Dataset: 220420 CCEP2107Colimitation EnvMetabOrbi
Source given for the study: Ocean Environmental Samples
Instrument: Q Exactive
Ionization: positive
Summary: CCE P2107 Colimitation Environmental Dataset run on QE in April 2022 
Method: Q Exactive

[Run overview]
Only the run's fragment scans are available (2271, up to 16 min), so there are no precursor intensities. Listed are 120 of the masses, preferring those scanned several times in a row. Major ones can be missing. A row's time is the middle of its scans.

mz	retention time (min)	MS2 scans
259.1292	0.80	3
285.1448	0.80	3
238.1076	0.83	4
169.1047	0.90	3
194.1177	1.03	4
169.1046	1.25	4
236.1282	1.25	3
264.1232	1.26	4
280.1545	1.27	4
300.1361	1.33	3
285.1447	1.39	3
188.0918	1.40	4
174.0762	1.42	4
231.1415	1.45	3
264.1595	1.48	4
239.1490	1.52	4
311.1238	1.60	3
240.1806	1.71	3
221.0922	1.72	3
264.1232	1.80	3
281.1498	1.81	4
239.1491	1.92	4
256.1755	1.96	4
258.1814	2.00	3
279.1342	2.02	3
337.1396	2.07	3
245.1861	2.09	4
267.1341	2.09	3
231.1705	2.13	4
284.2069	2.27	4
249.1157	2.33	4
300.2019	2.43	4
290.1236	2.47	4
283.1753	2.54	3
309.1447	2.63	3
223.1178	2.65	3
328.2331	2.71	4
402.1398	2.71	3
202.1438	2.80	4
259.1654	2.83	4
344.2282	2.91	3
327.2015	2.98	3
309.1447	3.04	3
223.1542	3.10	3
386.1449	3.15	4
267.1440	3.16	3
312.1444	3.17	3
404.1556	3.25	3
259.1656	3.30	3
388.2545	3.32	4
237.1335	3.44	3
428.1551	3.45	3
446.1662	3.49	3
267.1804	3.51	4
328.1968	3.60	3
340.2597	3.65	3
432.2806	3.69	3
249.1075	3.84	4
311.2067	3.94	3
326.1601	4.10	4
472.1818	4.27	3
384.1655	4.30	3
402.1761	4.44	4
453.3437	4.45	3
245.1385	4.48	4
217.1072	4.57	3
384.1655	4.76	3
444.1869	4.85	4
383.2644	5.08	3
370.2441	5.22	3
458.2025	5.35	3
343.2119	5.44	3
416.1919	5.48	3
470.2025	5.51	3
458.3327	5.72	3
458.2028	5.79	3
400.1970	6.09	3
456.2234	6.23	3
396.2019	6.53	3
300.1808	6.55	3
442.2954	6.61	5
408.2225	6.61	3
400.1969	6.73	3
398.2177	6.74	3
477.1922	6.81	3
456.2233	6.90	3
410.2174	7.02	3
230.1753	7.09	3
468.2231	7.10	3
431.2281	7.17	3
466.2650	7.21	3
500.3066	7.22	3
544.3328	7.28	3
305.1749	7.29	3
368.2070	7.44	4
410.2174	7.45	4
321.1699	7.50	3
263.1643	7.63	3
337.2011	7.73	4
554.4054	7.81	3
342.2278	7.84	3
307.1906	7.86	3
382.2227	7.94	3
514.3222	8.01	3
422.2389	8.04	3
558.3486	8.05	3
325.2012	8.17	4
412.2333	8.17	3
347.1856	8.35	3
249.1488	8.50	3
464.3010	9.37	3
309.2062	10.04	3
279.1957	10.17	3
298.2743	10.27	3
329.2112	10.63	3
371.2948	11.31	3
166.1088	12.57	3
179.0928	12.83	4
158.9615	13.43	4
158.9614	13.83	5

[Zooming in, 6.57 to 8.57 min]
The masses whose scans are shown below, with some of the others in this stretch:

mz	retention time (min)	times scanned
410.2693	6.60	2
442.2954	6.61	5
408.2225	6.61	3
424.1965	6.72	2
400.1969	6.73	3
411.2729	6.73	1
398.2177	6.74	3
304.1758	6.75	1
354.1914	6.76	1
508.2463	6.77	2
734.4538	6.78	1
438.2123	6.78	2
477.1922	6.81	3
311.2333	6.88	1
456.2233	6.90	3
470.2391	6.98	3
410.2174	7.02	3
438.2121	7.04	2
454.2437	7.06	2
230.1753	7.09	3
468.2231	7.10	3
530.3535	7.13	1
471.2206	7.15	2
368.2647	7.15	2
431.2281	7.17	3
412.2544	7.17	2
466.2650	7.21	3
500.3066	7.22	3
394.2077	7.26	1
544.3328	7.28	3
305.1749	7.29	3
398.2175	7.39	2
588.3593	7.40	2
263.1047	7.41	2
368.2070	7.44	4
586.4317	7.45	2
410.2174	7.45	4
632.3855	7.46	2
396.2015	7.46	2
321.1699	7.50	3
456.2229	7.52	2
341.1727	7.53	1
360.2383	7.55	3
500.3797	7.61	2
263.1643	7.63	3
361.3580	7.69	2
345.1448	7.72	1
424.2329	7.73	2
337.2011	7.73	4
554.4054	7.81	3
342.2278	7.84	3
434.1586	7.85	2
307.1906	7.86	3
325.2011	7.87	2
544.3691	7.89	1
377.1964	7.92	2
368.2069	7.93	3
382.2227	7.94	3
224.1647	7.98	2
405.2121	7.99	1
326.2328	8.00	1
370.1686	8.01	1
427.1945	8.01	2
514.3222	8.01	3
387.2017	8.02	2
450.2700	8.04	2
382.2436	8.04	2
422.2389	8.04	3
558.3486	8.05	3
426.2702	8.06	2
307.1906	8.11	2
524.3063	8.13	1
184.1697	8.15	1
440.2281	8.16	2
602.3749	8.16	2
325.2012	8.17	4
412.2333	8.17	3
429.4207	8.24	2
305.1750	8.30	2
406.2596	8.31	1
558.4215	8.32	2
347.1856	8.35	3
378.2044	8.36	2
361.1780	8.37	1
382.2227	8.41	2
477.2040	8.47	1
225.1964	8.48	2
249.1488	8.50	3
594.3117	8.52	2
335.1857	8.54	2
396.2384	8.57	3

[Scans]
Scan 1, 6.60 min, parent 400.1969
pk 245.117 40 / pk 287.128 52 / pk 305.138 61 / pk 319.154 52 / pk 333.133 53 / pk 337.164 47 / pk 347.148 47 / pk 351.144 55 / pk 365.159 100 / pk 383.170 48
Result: Likely formula C19H26O8 ([M+NH4]+, ion C19H30NO8+). (p = 0.96).
Fragment ions: m/z 287.128 C17H19O4+; m/z 305.138 C17H21O5+; m/z 319.154 C18H23O5+; m/z 333.133 C18H21O6+; m/z 337.164 C18H25O6+ (CH5NO2 lost); m/z 347.148 C19H23O6+ (2 H2O + NH3 lost); m/z 351.144 C18H23O7+; m/z 365.159 C19H25O7+ (H2O + NH3 lost); m/z 383.170 C19H27O8+ (NH3 lost)

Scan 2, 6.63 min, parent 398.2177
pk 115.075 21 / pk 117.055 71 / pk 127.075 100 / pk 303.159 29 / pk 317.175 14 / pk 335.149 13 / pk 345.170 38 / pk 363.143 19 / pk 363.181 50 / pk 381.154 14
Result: Likely formula C20H28O7 ([M+NH4]+, ion C20H32NO7+). (p = 0.98).
Fragment ions: m/z 115.075 C6H11O2+; m/z 117.055 C5H9O3+; m/z 127.075 C7H11O2+; m/z 303.159 C18H23O4+; m/z 317.175 C19H25O4+; m/z 335.149 C18H23O6+; m/z 345.170 C20H25O5+ (2 H2O + NH3 lost); m/z 363.181 C20H27O6+ (H2O + NH3 lost)

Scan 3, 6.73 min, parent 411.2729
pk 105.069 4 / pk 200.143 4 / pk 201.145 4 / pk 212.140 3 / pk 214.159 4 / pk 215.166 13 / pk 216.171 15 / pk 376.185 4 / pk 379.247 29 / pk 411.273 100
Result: Tentative composition C26H36NO3+. The selected precursor is its M+1 isotope peak.

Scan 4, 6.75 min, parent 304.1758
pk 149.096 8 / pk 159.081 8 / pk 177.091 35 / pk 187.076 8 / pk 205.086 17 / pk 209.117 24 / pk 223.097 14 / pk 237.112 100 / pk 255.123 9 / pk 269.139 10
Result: Ion formula C14H26NO6+; adduct and structure open. (p = 1.00).
Fragment ions: m/z 149.096 C10H13O+; m/z 159.081 C11H11O+; m/z 177.091 C11H13O2+; m/z 187.076 C12H11O2+; m/z 205.086 C12H13O3+; m/z 209.117 C12H17O3+; m/z 223.097 C12H15O4+; m/z 237.112 C13H17O4+; m/z 255.123 C13H19O5+; m/z 269.139 C14H21O5+ (H2O + NH3 lost)

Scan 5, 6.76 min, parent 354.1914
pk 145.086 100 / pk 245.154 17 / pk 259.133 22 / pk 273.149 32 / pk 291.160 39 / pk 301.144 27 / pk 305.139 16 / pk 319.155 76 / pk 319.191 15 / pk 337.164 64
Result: Likely formula C18H24O6 ([M+NH4]+, ion C18H28NO6+). (p = 0.97).
Fragment ions: m/z 145.086 C7H13O3+; m/z 245.154 C16H21O2+; m/z 259.133 C16H19O3+; m/z 273.149 C17H21O3+; m/z 291.160 C17H23O4+ (CH5NO2 lost); m/z 301.144 C18H21O4+ (2 H2O + NH3 lost); m/z 305.139 C17H21O5+; m/z 319.155 C18H23O5+ (H2O + NH3 lost); m/z 337.164 C18H25O6+ (NH3 lost)

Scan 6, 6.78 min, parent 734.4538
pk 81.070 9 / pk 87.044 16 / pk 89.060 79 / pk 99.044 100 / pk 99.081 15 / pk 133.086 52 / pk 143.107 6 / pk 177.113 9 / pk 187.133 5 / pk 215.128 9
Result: Likely formula C33H64O16 ([M+NH4]+, ion C33H68NO16+). (p = 0.97).
Fragment ions: m/z 81.070 C6H9+; m/z 87.044 C4H7O2+; m/z 89.060 C4H9O2+; m/z 99.044 C5H7O2+; m/z 99.081 C6H11O+; m/z 133.086 C6H13O3+; m/z 143.107 C8H15O2+; m/z 177.113 C8H17O4+; m/z 187.133 C10H19O3+; m/z 215.128 C11H19O4+

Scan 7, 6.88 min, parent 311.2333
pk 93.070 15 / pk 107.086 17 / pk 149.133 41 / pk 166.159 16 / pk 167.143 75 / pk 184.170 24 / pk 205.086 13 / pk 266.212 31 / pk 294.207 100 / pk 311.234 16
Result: Tentative composition C17H31N2O3+. (p = 0.72).
Fragment ions: m/z 93.070 C7H9+; m/z 107.086 C8H11+; m/z 149.133 C11H17+; m/z 166.159 C11H20N+; m/z 167.143 C11H19O+; m/z 184.170 C11H22NO+; m/z 266.212 C16H28NO2+ (CH3NO lost); m/z 294.207 C17H28NO3+ (NH3 lost); m/z 311.234 C17H31N2O3+ precursor

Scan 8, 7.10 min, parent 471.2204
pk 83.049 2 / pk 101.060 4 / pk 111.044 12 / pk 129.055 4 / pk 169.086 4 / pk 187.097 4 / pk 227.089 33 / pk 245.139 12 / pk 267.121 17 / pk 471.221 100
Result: Likely formula C21H36O10 ([M+Na]+, ion C21H36NaO10+). (p = 0.96).
Fragment ions: m/z 83.049 C5H7O+; m/z 101.060 C5H9O2+; m/z 111.044 C6H7O2+; m/z 129.055 C6H9O3+; m/z 169.086 C9H13O3+; m/z 187.097 C9H15O4+; m/z 227.089 C9H16NaO5+; m/z 245.139 C12H21O5+; m/z 267.121 C12H20NaO5+; m/z 471.221 C21H36NaO10+ precursor

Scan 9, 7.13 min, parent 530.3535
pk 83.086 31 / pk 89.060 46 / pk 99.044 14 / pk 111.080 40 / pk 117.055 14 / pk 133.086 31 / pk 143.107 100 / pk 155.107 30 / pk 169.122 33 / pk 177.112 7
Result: Likely formula C24H48O11 ([M+NH4]+, ion C24H52NO11+). (p = 0.96).
Fragment ions: m/z 83.086 C6H11+; m/z 89.060 C4H9O2+; m/z 99.044 C5H7O2+; m/z 111.080 C7H11O+; m/z 117.055 C5H9O3+; m/z 133.086 C6H13O3+; m/z 143.107 C8H15O2+; m/z 155.107 C9H15O2+; m/z 169.122 C10H17O2+; m/z 177.112 C8H17O4+

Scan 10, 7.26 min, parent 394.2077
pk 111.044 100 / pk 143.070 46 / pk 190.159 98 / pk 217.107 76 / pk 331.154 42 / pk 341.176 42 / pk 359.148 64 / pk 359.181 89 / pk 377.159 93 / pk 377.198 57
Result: Low-mass fragments fit 143.070 C7H11O3+, 111.044 C6H7O2+.

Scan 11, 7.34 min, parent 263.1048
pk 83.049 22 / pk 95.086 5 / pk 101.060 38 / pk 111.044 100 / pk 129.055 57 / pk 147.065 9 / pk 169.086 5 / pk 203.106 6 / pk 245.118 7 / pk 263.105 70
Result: Low-mass fragments fit 169.086 C9H13O3+, 147.065 C6H11O4+, 129.055 C6H9O3+, 111.044 C6H7O2+, 101.060 C5H9O2+, 83.049 C5H7O+.

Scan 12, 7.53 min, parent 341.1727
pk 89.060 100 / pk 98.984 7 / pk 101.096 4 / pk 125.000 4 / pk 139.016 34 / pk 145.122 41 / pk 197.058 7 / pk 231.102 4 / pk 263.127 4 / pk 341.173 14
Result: Tentative composition C14H30O7P+. (p = 0.75).
Fragment ions: m/z 89.060 C4H9O2+; m/z 98.984 H4O4P+; m/z 101.096 C6H13O+; m/z 125.000 C2H6O4P+; m/z 139.016 C3H8O4P+; m/z 145.122 C8H17O2+; m/z 197.058 C6H14O5P+; m/z 341.173 C14H30O7P+ precursor

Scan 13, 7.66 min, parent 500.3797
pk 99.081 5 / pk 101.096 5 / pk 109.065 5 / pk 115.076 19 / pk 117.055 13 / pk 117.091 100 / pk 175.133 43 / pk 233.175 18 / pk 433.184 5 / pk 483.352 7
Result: [M+NH4]+ of C24H50O9, probably PPG (8), CC(O)COC(C)COC(C)COC(C)COC(C)COC(C)COC(C)COC(C)CO. (p = 0.73). Likely class: Organooxygen compounds.
Chance of each structure for C24H50O9 [M+NH4]+: PPG (8), CC(O)COC(C)COC(C)COC(C)COC(C)COC(C)COC(C)COC(C)CO 0.73; OCCCOCCCOCCCOCCCOCCCOCCCOCCCOCCCO 0.05; CC(O)COC(C)COC(C)COC(C)COCC(C)OCC(C)OCC(C)OCC(C)O 0.04; none of these 0.18
Fragment ions: m/z 99.081 C6H11O+; m/z 101.096 C6H13O+; m/z 109.065 C7H9O+; m/z 115.076 C6H11O2+; m/z 117.055 C5H9O3+; m/z 117.091 C6H13O2+; m/z 175.133 C9H19O3+; m/z 233.175 C12H25O4+; m/z 483.352 C24H51O9+ (NH3 lost)

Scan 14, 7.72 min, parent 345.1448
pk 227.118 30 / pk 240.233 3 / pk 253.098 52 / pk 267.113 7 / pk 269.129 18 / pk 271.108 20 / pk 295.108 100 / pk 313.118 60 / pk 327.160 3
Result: Likely formula C18H20N2O5 ([M+H]+, ion C18H21N2O5+). (p = 0.96).
Fragment ions: m/z 227.118 C14H15N2O+; m/z 253.098 C15H13N2O2+ (C3H8O3 lost); m/z 267.113 C16H15N2O2+ (C2H6O3 lost); m/z 269.129 C16H17N2O2+ (C2H4O3 lost); m/z 271.108 C15H15N2O3+ (C3H6O2 lost); m/z 295.108 C17H15N2O3+; m/z 313.118 C17H17N2O4+ (CH4O lost)

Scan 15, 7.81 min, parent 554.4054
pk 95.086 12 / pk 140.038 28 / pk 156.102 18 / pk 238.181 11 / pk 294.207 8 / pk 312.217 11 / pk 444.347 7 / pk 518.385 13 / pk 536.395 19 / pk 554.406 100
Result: Likely formula C31H55NO7 ([M+H]+, ion C31H56NO7+). (p = 0.87).
Fragment ions: m/z 95.086 C7H11+; m/z 156.102 C8H14NO2+; m/z 238.181 C14H24NO2+; m/z 294.207 C17H28NO3+; m/z 312.217 C17H30NO4+; m/z 444.347 C28H46NO3+; m/z 518.385 C31H52NO5+ (2 H2O lost); m/z 536.395 C31H54NO6+ (H2O lost); m/z 554.406 C31H56NO7+ precursor

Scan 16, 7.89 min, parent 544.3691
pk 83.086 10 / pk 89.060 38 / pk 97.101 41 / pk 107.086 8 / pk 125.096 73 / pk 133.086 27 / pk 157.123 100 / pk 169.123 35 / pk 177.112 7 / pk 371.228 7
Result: Likely formula C25H50O11 ([M+NH4]+, ion C25H54NO11+). (p = 1.00). Likely class: Fatty Acyls.
Fragment ions: m/z 83.086 C6H11+; m/z 89.060 C4H9O2+; m/z 97.101 C7H13+; m/z 107.086 C8H11+; m/z 125.096 C8H13O+; m/z 133.086 C6H13O3+; m/z 157.123 C9H17O2+; m/z 169.123 C10H17O2+; m/z 177.112 C8H17O4+; m/z 371.228 C16H35O9+

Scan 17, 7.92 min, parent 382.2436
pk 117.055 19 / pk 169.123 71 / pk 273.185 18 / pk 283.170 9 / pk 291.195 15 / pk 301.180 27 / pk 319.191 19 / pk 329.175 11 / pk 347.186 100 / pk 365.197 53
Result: Ion formula C17H36NO8+; adduct and structure open. A better scan would help confirm this. Much of the strong signal is not assigned to this ion.

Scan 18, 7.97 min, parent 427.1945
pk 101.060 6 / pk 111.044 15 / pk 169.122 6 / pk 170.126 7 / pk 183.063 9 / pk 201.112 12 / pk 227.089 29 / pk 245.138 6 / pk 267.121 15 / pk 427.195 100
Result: Likely formula C19H32O9 ([M+Na]+, ion C19H32NaO9+). (p = 0.94).
Fragment ions: m/z 101.060 C5H9O2+; m/z 111.044 C6H7O2+; m/z 169.122 C10H17O2+; m/z 183.063 C7H12NaO4+; m/z 201.112 C10H17O4+; m/z 227.089 C9H16NaO5+; m/z 245.138 C12H21O5+; m/z 267.121 C12H20NaO5+; m/z 427.195 C19H32NaO9+ precursor

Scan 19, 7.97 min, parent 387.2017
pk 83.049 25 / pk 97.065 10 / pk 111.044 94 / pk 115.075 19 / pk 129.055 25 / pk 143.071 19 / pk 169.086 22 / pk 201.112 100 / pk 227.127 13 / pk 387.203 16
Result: Elutes with scan 18, and together they fit one molecule, C19H32O9, as [M+Na]+ there and [M+H-H2O]+ here. That would make the ion C19H31O8+.
Fragment ions: m/z 83.049 C5H7O+; m/z 97.065 C6H9O+; m/z 111.044 C6H7O2+; m/z 115.075 C6H11O2+; m/z 129.055 C6H9O3+; m/z 143.071 C7H11O3+; m/z 169.086 C9H13O3+; m/z 201.112 C10H17O4+; m/z 227.127 C12H19O4+; m/z 387.203 C19H31O8+ precursor

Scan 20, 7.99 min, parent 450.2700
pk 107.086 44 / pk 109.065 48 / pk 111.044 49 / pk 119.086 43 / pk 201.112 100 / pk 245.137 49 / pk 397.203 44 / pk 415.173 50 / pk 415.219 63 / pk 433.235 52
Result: Tentative composition C21H40NO9+. (p = 0.56).
Fragment ions: m/z 107.086 C8H11+; m/z 109.065 C7H9O+; m/z 111.044 C6H7O2+; m/z 119.086 C9H11+; m/z 201.112 C10H17O4+

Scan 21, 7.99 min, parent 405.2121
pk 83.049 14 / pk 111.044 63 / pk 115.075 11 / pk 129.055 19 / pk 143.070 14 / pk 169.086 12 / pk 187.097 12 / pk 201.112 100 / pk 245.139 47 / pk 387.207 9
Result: Appears at about the same time as scan 18, and the two masses fit one molecule, C19H32O9, as [M+Na]+ there and [M+H]+ here. The ion is then C19H33O9+.
Fragment ions: m/z 83.049 C5H7O+; m/z 111.044 C6H7O2+; m/z 115.075 C6H11O2+; m/z 129.055 C6H9O3+; m/z 143.070 C7H11O3+; m/z 169.086 C9H13O3+; m/z 187.097 C9H15O4+; m/z 201.112 C10H17O4+; m/z 245.139 C12H21O5+

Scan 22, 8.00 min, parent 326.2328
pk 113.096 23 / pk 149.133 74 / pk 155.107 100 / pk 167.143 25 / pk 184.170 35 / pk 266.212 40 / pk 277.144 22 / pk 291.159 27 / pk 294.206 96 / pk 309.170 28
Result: Ion formula C18H32NO4+; adduct and structure open. (p = 1.00).
Fragment ions: m/z 113.096 C7H13O+; m/z 149.133 C11H17+; m/z 155.107 C9H15O2+; m/z 167.143 C11H19O+; m/z 184.170 C11H22NO+; m/z 266.212 C16H28NO2+ (C2H4O2 lost); m/z 294.206 C17H28NO3+ (CH4O lost)

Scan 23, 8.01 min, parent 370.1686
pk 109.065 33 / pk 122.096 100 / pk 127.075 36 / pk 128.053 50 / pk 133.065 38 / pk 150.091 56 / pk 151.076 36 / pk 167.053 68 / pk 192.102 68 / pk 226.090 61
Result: Likely formula C18H27NO5S ([M+H]+, ion C18H28NO5S+). (p = 0.76).
Fragment ions: m/z 109.065 C7H9O+; m/z 122.096 C8H12N+; m/z 127.075 C7H11O2+; m/z 128.053 C6H10NS+; m/z 133.065 C9H9O+; m/z 150.091 C9H12NO+; m/z 151.076 C9H11O2+; m/z 167.053 C9H11OS+; m/z 192.102 C11H14NO2+; m/z 226.090 C11H16NO2S+

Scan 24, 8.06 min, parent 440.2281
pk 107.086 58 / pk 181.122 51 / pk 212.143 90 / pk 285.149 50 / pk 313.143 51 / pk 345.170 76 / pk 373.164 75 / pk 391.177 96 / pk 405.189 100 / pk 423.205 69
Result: Ion formula C22H34NO8+; adduct and structure open. (p = 1.00).
Fragment ions: m/z 107.086 C8H11+; m/z 181.122 C11H17O2+; m/z 212.143 C15H18N+; m/z 313.143 C19H21O4+; m/z 345.170 C20H25O5+; m/z 373.164 C21H25O6+; m/z 391.177 C21H27O7+

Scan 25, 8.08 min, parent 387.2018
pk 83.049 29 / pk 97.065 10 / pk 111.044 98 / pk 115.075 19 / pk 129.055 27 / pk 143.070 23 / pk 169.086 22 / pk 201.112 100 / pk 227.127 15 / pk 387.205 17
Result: Elutes with scan 18, and the two masses fit one molecule, C19H32O9, as [M+Na]+ there and [M+H-H2O]+ here. The ion is then C19H31O8+.
Fragment ions: m/z 83.049 C5H7O+; m/z 97.065 C6H9O+; m/z 111.044 C6H7O2+; m/z 115.075 C6H11O2+; m/z 129.055 C6H9O3+; m/z 143.070 C7H11O3+; m/z 169.086 C9H13O3+; m/z 201.112 C10H17O4+; m/z 227.127 C12H19O4+; m/z 387.205 C19H31O8+ precursor

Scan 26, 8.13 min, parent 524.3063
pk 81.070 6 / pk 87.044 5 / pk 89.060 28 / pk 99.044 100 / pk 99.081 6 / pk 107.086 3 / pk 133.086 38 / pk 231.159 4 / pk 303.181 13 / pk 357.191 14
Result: Likely formula C24H42O11 ([M+NH4]+, ion C24H46NO11+). (p = 0.97). Likely class: Organooxygen compounds.
Fragment ions: m/z 81.070 C6H9+; m/z 87.044 C4H7O2+; m/z 89.060 C4H9O2+; m/z 99.044 C5H7O2+; m/z 99.081 C6H11O+; m/z 133.086 C6H13O3+; m/z 231.159 C12H23O4+; m/z 303.181 C15H27O6+

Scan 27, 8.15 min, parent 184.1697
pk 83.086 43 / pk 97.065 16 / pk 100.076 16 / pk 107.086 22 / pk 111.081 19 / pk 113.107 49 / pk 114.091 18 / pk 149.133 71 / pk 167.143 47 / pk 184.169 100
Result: Ion formula C11H22NO+; adduct and structure open. (p = 1.00).
Chance of each structure for C11H23NO2 [M+H-H2O]+: 3-hydroxyundecanamide, CCCCCCCCC(O)CC(N)=O 0.05; none of these 0.95
Fragment ions: m/z 83.086 C6H11+; m/z 97.065 C6H9O+ (C5H13N lost); m/z 100.076 C5H10NO+ (C6H12 lost); m/z 107.086 C8H11+; m/z 111.081 C7H11O+ (C4H11N lost); m/z 114.091 C6H12NO+ (C5H10 lost); m/z 149.133 C11H17+ (H2O + NH3 lost); m/z 167.143 C11H19O+ (NH3 lost); m/z 184.169 C11H22NO+ precursor

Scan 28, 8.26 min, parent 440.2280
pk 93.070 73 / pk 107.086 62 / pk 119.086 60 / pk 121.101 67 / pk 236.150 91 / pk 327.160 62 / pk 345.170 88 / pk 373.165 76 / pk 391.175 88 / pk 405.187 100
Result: Ion formula C22H34NO8+; adduct and structure open. (p = 1.00).
Fragment ions: m/z 93.070 C7H9+; m/z 107.086 C8H11+; m/z 119.086 C9H11+; m/z 121.101 C9H13+; m/z 236.150 C10H22NO5+; m/z 327.160 C20H23O4+; m/z 345.170 C20H25O5+; m/z 373.165 C21H25O6+; m/z 391.175 C21H27O7+

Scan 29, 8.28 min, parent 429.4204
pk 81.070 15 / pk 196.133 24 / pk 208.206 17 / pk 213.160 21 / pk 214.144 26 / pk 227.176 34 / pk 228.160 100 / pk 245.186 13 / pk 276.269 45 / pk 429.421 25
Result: Tentative composition C29H53N2+.

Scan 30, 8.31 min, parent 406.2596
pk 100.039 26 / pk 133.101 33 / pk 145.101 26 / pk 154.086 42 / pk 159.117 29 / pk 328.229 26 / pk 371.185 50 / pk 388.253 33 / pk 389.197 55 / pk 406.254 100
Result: Low-mass fragments fit 159.117 C12H15+, 154.086 C8H12NO2+, 145.101 C11H13+, 133.101 C10H13+, 100.039 C4H6NO2+.

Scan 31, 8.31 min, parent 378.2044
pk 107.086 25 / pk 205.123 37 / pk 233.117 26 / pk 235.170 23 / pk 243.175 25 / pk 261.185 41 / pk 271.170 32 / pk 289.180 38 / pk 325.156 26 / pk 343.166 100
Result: Tentative composition C18H33ClNO5+. (p = 0.76).
Fragment ions: m/z 107.086 C8H11+; m/z 205.123 C13H17O2+; m/z 235.170 C15H23O2+; m/z 243.175 C17H23O+; m/z 261.185 C17H25O2+

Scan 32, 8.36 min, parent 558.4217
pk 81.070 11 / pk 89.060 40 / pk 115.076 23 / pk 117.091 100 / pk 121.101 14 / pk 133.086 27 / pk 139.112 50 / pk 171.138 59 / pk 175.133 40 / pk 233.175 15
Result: Likely formula C27H56O10 ([M+NH4]+, ion C27H60NO10+). (p = 0.88). Likely class: Organooxygen compounds.
Fragment ions: m/z 81.070 C6H9+; m/z 89.060 C4H9O2+; m/z 115.076 C6H11O2+; m/z 117.091 C6H13O2+; m/z 121.101 C9H13+; m/z 133.086 C6H13O3+; m/z 139.112 C9H15O+; m/z 171.138 C10H19O2+; m/z 175.133 C9H19O3+; m/z 233.175 C12H25O4+

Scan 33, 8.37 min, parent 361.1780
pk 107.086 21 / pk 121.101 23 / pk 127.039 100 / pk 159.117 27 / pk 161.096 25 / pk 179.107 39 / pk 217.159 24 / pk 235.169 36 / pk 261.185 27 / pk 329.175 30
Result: Tentative composition C18H30ClO5+. Another ion of the same compound would help confirm this. (p = 0.70).
Fragment ions: m/z 107.086 C8H11+; m/z 121.101 C9H13+; m/z 127.039 C6H7O3+; m/z 159.117 C12H15+; m/z 161.096 C11H13O+; m/z 179.107 C11H15O2+; m/z 217.159 C15H21O+; m/z 235.169 C15H23O2+; m/z 261.185 C17H25O2+

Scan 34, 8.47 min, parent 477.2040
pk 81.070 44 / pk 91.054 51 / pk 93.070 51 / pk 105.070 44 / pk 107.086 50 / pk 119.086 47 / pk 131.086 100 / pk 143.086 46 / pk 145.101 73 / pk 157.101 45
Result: Ranked ion formulas (unconfirmed): C25H34O7P+, score 0.39. Low-mass fragments fit 157.101 C12H13+, 145.101 C11H13+, 143.086 C11H11+, 131.086 C10H11+, 119.086 C9H11+, 107.086 C8H11+, 105.070 C8H9+, 93.070 C7H9+, 91.054 C7H7+, 81.070 C6H9+. Often a marker: 91.054 (benzyl or tropylium); isomers are possible.

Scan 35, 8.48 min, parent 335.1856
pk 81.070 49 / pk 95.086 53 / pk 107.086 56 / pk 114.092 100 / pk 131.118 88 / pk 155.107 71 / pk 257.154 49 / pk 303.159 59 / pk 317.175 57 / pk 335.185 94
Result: Tentative composition C19H27O5+. (p = 0.78).
Fragment ions: m/z 81.070 C6H9+; m/z 95.086 C7H11+; m/z 107.086 C8H11+; m/z 155.107 C9H15O2+; m/z 257.154 C17H21O2+ (C2H6O3 lost); m/z 303.159 C18H23O4+ (CH4O lost); m/z 317.175 C19H25O4+ (H2O lost); m/z 335.185 C19H27O5+ precursor

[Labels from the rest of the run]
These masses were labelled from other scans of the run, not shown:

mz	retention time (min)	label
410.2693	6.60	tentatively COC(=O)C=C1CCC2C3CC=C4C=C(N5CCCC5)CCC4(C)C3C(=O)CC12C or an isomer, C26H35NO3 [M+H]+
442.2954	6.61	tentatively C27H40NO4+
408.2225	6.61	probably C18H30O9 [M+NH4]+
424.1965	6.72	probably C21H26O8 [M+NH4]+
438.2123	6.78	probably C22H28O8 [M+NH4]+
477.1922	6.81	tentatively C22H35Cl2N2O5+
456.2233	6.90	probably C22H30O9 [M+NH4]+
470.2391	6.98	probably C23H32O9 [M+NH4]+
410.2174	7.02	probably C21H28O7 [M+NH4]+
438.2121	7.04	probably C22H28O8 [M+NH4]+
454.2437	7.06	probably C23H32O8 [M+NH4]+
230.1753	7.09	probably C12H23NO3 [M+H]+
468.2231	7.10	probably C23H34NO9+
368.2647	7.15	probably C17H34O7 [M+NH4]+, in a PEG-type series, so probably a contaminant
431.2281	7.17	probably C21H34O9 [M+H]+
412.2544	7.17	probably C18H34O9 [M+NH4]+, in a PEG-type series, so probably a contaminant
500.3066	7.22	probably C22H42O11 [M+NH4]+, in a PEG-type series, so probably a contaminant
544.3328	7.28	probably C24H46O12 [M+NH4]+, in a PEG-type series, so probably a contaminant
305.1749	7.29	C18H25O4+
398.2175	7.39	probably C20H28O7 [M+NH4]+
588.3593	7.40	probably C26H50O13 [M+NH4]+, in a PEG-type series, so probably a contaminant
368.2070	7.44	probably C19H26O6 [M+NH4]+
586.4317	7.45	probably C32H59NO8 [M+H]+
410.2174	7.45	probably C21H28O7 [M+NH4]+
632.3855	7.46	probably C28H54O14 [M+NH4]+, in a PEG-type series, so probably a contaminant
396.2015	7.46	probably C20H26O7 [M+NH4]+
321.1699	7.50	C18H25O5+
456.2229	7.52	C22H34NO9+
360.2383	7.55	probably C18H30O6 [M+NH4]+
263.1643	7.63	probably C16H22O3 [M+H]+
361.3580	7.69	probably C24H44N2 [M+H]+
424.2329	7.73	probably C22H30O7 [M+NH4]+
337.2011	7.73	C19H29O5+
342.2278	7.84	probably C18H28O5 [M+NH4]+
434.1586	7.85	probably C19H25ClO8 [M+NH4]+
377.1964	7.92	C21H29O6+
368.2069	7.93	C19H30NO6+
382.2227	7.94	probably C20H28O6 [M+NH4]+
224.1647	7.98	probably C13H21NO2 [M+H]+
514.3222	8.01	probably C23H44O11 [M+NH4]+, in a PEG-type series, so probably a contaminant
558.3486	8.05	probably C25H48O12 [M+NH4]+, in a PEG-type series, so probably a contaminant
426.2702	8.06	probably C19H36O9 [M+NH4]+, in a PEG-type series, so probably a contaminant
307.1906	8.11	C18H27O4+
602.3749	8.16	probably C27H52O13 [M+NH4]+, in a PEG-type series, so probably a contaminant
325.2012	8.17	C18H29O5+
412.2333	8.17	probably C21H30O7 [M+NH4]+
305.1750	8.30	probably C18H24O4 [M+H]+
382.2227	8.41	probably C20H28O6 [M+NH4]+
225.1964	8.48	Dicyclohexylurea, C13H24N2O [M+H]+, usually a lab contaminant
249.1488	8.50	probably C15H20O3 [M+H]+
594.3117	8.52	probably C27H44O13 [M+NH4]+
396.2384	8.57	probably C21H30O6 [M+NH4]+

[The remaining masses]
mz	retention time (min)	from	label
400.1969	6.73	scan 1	probably C19H26O8 [M+NH4]+
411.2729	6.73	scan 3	perhaps an isotope peak of C26H36NO3+
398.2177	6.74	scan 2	probably C20H28O7 [M+NH4]+
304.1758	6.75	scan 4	C14H26NO6+
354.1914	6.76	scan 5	probably C18H24O6 [M+NH4]+
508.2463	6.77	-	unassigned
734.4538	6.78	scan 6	probably C33H64O16 [M+NH4]+, in a PEG-type series, so probably a contaminant
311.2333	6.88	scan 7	tentatively C17H31N2O3+
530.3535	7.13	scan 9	probably C24H48O11 [M+NH4]+, in a PEG-type series, so probably a contaminant
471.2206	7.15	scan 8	probably C21H36O10 [M+Na]+
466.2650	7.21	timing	probably [M+NH4]+ of the molecule that gives 471.2206 (C21H36O10)
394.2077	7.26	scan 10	unassigned
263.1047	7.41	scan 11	unassigned
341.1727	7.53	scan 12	tentatively C14H30O7P+
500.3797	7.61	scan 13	likely PPG (8), C24H50O9 [M+NH4]+, usually a lab contaminant
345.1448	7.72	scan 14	probably C18H20N2O5 [M+H]+
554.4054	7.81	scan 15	probably C31H55NO7 [M+H]+
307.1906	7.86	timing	probably [M+H-H2O]+ of the molecule that gives 342.2278 (C18H28O5)
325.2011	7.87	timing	probably [M+H]+ of the molecule that gives 342.2278 (C18H28O5)
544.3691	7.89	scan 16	probably C25H50O11 [M+NH4]+, in a PEG-type series, so probably a contaminant
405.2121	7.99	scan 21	probably C19H32O9 [M+H]+
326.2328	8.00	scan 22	C18H32NO4+
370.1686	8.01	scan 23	probably C18H27NO5S [M+H]+
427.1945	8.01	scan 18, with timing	probably [M+Na]+ of the molecule that gives 405.2121 (C19H32O9)
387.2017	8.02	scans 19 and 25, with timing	probably [M+H-H2O]+ of the molecule that gives 405.2121 (C19H32O9)
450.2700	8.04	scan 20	tentatively C21H40NO9+
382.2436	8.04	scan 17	probably C17H36NO8+ (the spectrum may be mixed), in a PEG-type series, so probably a contaminant
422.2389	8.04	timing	probably [M+NH4]+ of the molecule that gives 405.2121 (C19H32O9)
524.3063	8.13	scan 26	probably C24H42O11 [M+NH4]+
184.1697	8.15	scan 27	C11H22NO+
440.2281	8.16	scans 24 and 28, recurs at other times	C22H34NO8+ (perhaps background, or a peak's tail)
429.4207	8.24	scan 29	tentatively C29H53N2+
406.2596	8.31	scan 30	unassigned
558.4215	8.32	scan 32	probably C27H56O10 [M+NH4]+
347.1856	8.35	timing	probably [M+H-H2O]+ of the molecule that gives 382.2227 (C20H28O6)
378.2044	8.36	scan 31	tentatively C18H33ClNO5+
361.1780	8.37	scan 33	tentatively C18H30ClO5+
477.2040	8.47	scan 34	unassigned
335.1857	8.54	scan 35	tentatively C19H27O5+

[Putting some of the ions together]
- At 7.15 min, 2 masses probably come from one molecule, C21H36O10: 471.2206 [M+Na]+ and 466.2650 [M+NH4]+.
- At 7.84 min, 3 masses probably come from one molecule, C18H28O5: 342.2278 [M+NH4]+, 325.2011 [M+H]+ and 307.1906 [M+H-H2O]+.
- At 7.99 min, 4 masses probably come from one molecule, C19H32O9: 405.2121 [M+H]+, 427.1945 [M+Na]+, 422.2389 [M+NH4]+ and 387.2017 [M+H-H2O]+.
- At 8.41 min, 2 masses probably come from one molecule, C20H28O6: 382.2227 [M+NH4]+ and 347.1856 [M+H-H2O]+.